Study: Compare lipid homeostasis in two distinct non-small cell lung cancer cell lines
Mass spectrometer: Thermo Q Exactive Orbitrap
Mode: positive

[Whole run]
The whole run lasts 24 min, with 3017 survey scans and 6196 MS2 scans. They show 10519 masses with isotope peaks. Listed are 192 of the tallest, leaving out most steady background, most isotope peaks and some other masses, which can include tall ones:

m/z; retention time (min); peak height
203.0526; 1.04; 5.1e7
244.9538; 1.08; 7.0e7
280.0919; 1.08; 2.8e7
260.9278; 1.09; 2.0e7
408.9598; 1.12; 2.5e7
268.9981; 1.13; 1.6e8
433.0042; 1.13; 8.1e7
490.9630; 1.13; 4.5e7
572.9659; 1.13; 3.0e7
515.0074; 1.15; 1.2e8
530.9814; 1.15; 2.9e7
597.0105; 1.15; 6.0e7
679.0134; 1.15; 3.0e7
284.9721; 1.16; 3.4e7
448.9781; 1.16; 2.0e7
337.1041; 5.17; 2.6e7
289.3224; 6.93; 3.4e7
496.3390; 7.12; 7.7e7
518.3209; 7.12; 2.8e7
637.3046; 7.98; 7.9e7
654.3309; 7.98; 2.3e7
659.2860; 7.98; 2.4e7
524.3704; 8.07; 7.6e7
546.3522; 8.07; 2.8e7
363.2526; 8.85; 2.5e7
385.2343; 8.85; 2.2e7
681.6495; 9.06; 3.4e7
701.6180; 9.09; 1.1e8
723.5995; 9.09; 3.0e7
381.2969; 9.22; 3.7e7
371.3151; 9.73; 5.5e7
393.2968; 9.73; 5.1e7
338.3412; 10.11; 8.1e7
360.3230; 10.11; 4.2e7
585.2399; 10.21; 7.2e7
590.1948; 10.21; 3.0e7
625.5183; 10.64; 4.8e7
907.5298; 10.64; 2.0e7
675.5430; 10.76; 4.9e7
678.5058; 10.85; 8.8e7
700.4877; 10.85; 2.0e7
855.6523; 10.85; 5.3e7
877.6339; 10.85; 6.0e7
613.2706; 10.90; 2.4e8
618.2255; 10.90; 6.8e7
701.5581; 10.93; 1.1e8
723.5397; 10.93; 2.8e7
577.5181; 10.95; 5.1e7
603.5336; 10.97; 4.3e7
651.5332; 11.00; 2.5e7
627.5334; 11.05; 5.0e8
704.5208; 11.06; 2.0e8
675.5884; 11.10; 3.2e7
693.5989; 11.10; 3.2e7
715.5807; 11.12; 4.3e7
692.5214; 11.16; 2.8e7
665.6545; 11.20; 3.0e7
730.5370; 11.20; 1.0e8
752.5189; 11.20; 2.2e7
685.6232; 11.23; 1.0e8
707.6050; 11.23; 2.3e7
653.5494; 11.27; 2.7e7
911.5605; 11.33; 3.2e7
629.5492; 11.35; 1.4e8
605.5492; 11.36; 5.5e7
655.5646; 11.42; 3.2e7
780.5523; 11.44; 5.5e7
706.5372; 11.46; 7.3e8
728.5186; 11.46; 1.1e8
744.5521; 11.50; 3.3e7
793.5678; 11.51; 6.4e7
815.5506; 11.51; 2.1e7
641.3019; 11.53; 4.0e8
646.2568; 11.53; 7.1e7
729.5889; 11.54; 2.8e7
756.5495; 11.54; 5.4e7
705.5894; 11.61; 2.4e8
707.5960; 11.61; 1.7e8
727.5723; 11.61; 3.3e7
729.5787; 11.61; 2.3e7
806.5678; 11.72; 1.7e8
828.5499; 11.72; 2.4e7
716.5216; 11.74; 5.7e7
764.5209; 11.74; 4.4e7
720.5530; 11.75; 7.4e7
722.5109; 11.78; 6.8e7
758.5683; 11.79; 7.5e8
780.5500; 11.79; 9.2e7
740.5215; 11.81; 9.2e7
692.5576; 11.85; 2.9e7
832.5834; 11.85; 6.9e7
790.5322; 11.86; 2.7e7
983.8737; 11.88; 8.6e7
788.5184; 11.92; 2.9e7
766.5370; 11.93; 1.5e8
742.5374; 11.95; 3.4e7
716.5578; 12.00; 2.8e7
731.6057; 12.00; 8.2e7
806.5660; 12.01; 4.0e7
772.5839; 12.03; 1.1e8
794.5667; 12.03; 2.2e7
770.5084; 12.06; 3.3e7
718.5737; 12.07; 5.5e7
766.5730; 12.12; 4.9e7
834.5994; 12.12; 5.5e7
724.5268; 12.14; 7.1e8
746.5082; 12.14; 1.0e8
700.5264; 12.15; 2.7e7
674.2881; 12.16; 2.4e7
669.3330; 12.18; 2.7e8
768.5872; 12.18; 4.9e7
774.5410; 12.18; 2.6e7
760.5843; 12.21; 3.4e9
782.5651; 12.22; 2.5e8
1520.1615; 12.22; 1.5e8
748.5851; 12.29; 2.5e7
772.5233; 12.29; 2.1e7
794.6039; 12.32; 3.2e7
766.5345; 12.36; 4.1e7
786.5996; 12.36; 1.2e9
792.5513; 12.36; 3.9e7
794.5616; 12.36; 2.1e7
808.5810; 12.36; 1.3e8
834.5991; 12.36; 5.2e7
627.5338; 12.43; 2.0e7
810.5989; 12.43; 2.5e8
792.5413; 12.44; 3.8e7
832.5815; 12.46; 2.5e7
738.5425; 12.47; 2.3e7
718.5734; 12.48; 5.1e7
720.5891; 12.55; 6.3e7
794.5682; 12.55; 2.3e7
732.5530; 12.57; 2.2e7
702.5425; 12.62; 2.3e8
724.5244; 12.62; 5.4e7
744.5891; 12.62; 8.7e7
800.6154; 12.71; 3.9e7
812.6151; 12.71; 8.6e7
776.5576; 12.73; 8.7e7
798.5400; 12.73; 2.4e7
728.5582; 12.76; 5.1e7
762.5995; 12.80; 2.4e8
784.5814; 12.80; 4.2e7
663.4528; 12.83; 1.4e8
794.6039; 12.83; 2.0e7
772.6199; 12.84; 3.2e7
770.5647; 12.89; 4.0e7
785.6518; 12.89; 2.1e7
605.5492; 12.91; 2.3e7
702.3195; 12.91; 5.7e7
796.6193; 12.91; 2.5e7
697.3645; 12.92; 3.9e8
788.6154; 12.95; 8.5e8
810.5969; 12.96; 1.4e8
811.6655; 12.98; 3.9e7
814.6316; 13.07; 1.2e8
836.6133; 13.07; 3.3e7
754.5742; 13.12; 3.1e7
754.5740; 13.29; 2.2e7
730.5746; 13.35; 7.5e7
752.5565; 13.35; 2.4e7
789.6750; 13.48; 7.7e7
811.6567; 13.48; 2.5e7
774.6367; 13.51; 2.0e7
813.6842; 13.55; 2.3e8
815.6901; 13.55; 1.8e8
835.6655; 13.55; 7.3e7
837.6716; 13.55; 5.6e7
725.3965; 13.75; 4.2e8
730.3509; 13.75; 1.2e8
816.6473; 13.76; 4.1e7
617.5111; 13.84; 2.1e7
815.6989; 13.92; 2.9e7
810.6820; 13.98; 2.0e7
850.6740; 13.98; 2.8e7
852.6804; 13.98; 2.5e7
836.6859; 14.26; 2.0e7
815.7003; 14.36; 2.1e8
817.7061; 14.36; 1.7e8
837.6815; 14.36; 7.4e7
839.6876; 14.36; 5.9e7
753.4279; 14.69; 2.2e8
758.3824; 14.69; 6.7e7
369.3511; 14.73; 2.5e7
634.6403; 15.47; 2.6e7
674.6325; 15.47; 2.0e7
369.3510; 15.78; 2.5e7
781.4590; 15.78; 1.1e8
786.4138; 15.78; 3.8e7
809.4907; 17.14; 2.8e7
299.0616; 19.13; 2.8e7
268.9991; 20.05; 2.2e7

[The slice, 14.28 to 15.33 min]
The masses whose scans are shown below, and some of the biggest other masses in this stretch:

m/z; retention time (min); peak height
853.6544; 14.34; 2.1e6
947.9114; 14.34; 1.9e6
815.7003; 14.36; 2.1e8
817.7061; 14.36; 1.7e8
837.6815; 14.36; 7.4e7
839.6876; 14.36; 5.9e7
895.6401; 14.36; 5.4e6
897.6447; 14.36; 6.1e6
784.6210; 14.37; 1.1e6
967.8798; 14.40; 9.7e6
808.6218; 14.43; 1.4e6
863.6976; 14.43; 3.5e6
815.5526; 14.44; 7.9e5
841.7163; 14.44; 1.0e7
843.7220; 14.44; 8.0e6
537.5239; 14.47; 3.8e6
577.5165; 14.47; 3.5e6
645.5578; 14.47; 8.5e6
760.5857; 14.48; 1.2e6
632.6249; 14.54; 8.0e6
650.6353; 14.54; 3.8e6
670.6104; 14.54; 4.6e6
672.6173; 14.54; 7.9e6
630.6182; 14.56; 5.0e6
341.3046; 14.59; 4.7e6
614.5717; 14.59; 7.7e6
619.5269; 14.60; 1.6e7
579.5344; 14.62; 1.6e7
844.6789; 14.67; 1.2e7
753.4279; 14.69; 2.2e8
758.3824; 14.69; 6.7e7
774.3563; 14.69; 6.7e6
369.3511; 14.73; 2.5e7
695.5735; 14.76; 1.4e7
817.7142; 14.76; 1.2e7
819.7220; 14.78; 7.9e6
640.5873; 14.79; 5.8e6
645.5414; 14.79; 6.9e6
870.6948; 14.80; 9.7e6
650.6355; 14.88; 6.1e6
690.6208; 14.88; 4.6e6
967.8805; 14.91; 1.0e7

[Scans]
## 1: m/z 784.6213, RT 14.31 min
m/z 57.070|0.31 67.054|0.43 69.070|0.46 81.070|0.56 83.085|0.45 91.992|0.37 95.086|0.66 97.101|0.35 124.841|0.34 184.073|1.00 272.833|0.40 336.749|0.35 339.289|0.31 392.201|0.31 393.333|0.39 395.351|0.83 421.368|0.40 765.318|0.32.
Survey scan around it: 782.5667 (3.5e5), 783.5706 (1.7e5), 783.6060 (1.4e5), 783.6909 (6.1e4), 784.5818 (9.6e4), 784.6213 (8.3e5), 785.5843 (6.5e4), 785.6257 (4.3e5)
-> Ion formula probably C45H87NO7P+. Class: Glycerophospholipids.
Peak assignments:
57.070 C4H9+
67.054 C5H7+
69.070 C5H9+
81.070 C6H9+
83.085 C6H11+
95.086 C7H11+
97.101 C7H13+
184.073 C5H15NO4P+
339.289 C21H39O3+
395.351 C25H47O3+
421.368 C27H49O3+

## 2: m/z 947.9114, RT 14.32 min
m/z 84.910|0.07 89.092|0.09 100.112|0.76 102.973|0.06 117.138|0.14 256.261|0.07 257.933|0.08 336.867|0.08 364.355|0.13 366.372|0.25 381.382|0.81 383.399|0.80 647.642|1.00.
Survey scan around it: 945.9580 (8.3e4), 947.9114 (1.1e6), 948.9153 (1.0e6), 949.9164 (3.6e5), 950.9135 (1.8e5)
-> By mass alone: 117.138 C6H17N2+, 100.112 C6H14N+.

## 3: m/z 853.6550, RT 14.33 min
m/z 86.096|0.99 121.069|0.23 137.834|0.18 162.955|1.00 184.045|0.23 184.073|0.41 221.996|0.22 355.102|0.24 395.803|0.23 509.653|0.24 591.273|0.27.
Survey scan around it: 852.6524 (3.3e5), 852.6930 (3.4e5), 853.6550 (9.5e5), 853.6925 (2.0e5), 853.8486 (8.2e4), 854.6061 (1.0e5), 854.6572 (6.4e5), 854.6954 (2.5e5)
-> Likely the lipid SM 42:1;O2 (C47H95N2O6P, [M+K]+). This ion alone may not settle the call.
Peak assignments:
86.096 C5H12N+
162.955 C2H5KO4P+

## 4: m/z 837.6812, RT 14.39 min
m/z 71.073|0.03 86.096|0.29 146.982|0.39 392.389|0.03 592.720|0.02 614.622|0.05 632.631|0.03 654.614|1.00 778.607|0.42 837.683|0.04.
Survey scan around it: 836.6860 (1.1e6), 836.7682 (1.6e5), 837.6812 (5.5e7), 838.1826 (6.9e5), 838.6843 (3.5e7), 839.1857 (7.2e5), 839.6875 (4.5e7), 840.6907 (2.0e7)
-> Comes out with scan 3, and the two masses fit one molecule, C47H95N2O6P, as [M+K]+ there and [M+Na]+ here. Likely the lipid SM 42:1;O2 (C47H95N2O6P, [M+Na]+).
Peak assignments:
86.096 C5H12N+
146.982 C2H5NaO4P+
654.614 C42H81NNaO2+
778.607 C44H86NNaO6P+ (C3H9N lost)
837.683 precursor

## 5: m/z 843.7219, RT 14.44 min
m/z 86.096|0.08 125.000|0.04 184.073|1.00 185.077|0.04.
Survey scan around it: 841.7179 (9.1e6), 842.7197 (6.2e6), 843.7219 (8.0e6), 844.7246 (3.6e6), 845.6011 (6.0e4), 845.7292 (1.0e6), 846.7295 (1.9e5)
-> Likely the lipid SM 44:2;O2 (C49H97N2O6P, [M+H]+). What was isolated is the M+2 isotope of that ion.

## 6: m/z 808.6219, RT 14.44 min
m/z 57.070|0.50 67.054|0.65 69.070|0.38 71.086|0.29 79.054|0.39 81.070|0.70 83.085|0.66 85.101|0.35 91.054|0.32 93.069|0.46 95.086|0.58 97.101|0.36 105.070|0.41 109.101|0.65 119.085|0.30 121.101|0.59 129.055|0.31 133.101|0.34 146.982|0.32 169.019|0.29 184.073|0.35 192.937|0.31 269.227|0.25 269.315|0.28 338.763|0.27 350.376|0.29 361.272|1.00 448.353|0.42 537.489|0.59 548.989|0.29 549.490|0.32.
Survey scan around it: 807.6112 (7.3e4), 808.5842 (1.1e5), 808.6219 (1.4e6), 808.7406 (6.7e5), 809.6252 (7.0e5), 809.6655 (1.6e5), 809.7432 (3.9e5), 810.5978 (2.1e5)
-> Likely the lipid PE O-42:5 (C47H86NO7P, [M+H]+). This scan alone may not settle the call.
Peak assignments:
57.070 C4H9+
67.054 C5H7+
69.070 C5H9+
71.086 C5H11+
79.054 C6H7+
81.070 C6H9+
83.085 C6H11+
85.101 C6H13+
91.054 C7H7+
93.069 C7H9+
95.086 C7H11+
97.101 C7H13+
105.070 C8H9+
109.101 C8H13+
119.085 C9H11+
121.101 C9H13+
133.101 C10H13+
184.073 C5H15NO4P+
269.227 C20H29+
350.376 C24H48N+
361.272 C23H37O3+
448.353 C24H51NO4P+
537.489 C37H63NO+•
549.490 C38H63NO+•

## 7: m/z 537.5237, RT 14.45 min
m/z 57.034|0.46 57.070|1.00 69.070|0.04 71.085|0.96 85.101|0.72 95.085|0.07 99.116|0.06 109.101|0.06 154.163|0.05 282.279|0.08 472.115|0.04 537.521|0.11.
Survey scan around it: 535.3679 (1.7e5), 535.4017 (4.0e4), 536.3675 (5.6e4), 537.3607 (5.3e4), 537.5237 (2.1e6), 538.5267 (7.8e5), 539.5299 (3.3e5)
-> Ion formula probably C35H69O3+.
Peak assignments:
57.034 C3H5O+
57.070 C4H9+
69.070 C5H9+
71.085 C5H11+
85.101 C6H13+
95.085 C7H11+
99.116 C7H15+
109.101 C8H13+
537.521 precursor

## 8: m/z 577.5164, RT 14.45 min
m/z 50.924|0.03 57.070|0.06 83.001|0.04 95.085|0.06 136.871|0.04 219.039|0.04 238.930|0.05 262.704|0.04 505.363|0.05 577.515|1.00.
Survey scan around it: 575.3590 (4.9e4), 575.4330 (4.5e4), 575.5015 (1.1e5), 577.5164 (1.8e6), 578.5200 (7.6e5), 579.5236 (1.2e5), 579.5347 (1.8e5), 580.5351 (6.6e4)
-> The ion is C35H70NaO4+. This ion alone may not settle the call.

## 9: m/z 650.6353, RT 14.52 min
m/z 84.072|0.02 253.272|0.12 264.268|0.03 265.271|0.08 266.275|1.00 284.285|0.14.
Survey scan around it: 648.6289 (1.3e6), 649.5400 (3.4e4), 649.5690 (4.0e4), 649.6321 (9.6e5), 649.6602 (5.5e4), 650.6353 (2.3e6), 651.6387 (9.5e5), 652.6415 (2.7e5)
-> Ion formula probably C42H82NO3+. What was isolated is the M+2 isotope of that ion.

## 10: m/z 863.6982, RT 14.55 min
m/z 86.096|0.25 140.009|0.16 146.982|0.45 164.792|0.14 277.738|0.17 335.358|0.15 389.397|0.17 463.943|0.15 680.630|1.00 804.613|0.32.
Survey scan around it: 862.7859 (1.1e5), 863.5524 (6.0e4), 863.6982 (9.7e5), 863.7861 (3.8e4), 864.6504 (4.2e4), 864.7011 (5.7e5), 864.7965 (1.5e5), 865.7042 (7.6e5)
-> Likely formula C49H97N2O6P ([M+Na]+, ion C49H97N2NaO6P+). Class: Sphingolipids.
Peak assignments:
86.096 C5H12N+
146.982 C2H5NaO4P+

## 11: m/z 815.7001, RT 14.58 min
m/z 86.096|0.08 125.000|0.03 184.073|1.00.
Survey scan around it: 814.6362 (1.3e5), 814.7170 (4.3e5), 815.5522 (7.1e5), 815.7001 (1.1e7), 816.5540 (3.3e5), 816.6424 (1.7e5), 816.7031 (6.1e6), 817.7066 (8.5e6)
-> This mass peaks at the same time as that of scan 3, and the two masses fit one molecule, C47H95N2O6P, as [M+K]+ there and [M+H]+ here. SM 42:1;O2, C47H95N2O6P, [M+H]+; sphingomyelin by its class-specific fragments. Only the total of carbons and double bonds is known.
Peak assignments:
86.096 C5H12N+
184.073 C5H15NO4P+

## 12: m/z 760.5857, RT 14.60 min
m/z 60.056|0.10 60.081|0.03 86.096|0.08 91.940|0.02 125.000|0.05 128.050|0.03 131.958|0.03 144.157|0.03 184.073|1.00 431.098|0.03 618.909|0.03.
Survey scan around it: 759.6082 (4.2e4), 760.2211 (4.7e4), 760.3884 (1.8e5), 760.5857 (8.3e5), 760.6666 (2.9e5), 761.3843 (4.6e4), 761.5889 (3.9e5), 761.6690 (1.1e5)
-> Lipid: PC 34:1 (C42H82NO8P, [M+H]+). Sum composition; the individual chains are not resolved.
Peak assignments:
86.096 C5H12N+
125.000 C2H6O4P+
184.073 C5H15NO4P+

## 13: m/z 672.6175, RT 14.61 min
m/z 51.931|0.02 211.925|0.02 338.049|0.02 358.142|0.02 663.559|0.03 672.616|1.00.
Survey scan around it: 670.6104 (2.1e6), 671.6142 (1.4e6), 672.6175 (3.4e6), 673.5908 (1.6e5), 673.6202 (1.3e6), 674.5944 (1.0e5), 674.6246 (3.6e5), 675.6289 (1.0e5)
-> Likely inorganic or metal-containing ion.

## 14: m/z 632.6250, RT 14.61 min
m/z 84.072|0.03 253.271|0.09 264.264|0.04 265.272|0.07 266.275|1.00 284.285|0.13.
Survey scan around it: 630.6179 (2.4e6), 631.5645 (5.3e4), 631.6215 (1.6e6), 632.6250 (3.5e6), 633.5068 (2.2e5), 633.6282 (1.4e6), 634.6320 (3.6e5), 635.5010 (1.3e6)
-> Ion formula probably C42H80NO2+. What was isolated is the M+2 isotope of that ion.

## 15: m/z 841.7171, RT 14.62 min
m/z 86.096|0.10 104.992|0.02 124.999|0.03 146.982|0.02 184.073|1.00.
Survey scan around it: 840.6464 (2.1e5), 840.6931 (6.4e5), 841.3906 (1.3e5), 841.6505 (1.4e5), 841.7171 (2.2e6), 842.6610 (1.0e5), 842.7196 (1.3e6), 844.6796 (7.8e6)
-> Appears at about the same time as scan 10, and together they fit one molecule, C49H97N2O6P, as [M+Na]+ there and [M+H]+ here. [M+H]+ of SM 44:2;O2, C49H97N2O6P.
Peak assignments:
86.096 C5H12N+
184.073 C5H15NO4P+

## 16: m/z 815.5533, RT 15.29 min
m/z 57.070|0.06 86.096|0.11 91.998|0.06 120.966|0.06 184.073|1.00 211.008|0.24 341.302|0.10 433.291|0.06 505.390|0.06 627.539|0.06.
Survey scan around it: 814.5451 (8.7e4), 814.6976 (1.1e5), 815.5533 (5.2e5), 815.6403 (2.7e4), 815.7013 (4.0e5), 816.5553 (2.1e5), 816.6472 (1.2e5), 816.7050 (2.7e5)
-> By mass alone: 86.096 C5H12N+, 57.070 C4H9+.

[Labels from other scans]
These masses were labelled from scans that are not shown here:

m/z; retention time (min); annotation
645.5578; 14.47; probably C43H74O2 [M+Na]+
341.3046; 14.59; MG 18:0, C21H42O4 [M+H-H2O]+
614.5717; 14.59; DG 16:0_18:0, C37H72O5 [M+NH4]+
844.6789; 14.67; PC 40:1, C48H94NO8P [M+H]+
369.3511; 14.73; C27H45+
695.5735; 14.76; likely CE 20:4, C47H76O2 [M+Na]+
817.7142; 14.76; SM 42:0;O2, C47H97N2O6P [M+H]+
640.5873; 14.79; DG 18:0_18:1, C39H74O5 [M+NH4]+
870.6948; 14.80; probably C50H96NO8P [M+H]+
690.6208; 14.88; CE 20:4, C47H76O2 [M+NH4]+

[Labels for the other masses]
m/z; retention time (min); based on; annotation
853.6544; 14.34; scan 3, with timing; probably [M+K]+ of the molecule that gives 815.7003 (SM 42:1;O2)
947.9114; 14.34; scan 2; no label
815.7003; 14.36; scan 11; SM 42:1;O2, C47H95N2O6P [M+H]+
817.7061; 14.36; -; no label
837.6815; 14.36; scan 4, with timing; probably [M+Na]+ of the molecule that gives 815.7003 (SM 42:1;O2)
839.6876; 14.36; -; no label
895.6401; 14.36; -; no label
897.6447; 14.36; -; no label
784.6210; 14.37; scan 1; tentatively C45H87NO7P+
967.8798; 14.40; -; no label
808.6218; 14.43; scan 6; likely PE O-42:5, C47H86NO7P [M+H]+
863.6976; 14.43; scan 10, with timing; probably [M+Na]+ of the molecule that gives 841.7163 (SM 44:2;O2)
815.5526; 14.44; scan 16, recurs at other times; no label (perhaps background, or a peak's tail)
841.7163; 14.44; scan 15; SM 44:2;O2, C49H97N2O6P [M+H]+
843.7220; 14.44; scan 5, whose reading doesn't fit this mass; no label
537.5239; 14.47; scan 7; tentatively C35H69O3+
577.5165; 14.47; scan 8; probably C35H70NaO4+
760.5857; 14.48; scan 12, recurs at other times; PC 34:1, C42H82NO8P [M+H]+ (perhaps background, or a peak's tail)
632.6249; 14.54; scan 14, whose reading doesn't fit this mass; no label
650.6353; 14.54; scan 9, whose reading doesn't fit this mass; no label
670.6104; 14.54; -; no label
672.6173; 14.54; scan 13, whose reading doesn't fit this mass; no label
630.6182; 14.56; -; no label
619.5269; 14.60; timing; probably [M+Na]+ of the molecule that gives 614.5717 (DG 16:0_18:0)
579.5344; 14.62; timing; probably [M+H-H2O]+ of the molecule that gives 614.5717 (DG 16:0_18:0)
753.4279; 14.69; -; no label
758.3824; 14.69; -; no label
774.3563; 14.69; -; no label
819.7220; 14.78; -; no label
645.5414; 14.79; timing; probably [M+Na]+ of the molecule that gives 640.5873 (DG 18:0_18:1)
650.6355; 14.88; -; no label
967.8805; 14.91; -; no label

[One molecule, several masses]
- At 14.36 min, 3 masses probably come from one molecule, SM 42:1;O2 (C47H95N2O6P): 815.7003 [M+H]+, 837.6815 [M+Na]+ and 853.6544 [M+K]+.
- At 14.44 min, 2 masses probably come from one molecule, SM 44:2;O2 (C49H97N2O6P): 841.7163 [M+H]+ and 863.6976 [M+Na]+.
- At 14.59 min, 3 masses probably come from one molecule, DG 16:0_18:0 (C37H72O5): 614.5717 [M+NH4]+, 619.5269 [M+Na]+ and 579.5344 [M+H-H2O]+.
- At 14.79 min, 2 masses probably come from one molecule, DG 18:0_18:1 (C39H74O5): 640.5873 [M+NH4]+ and 645.5414 [M+Na]+.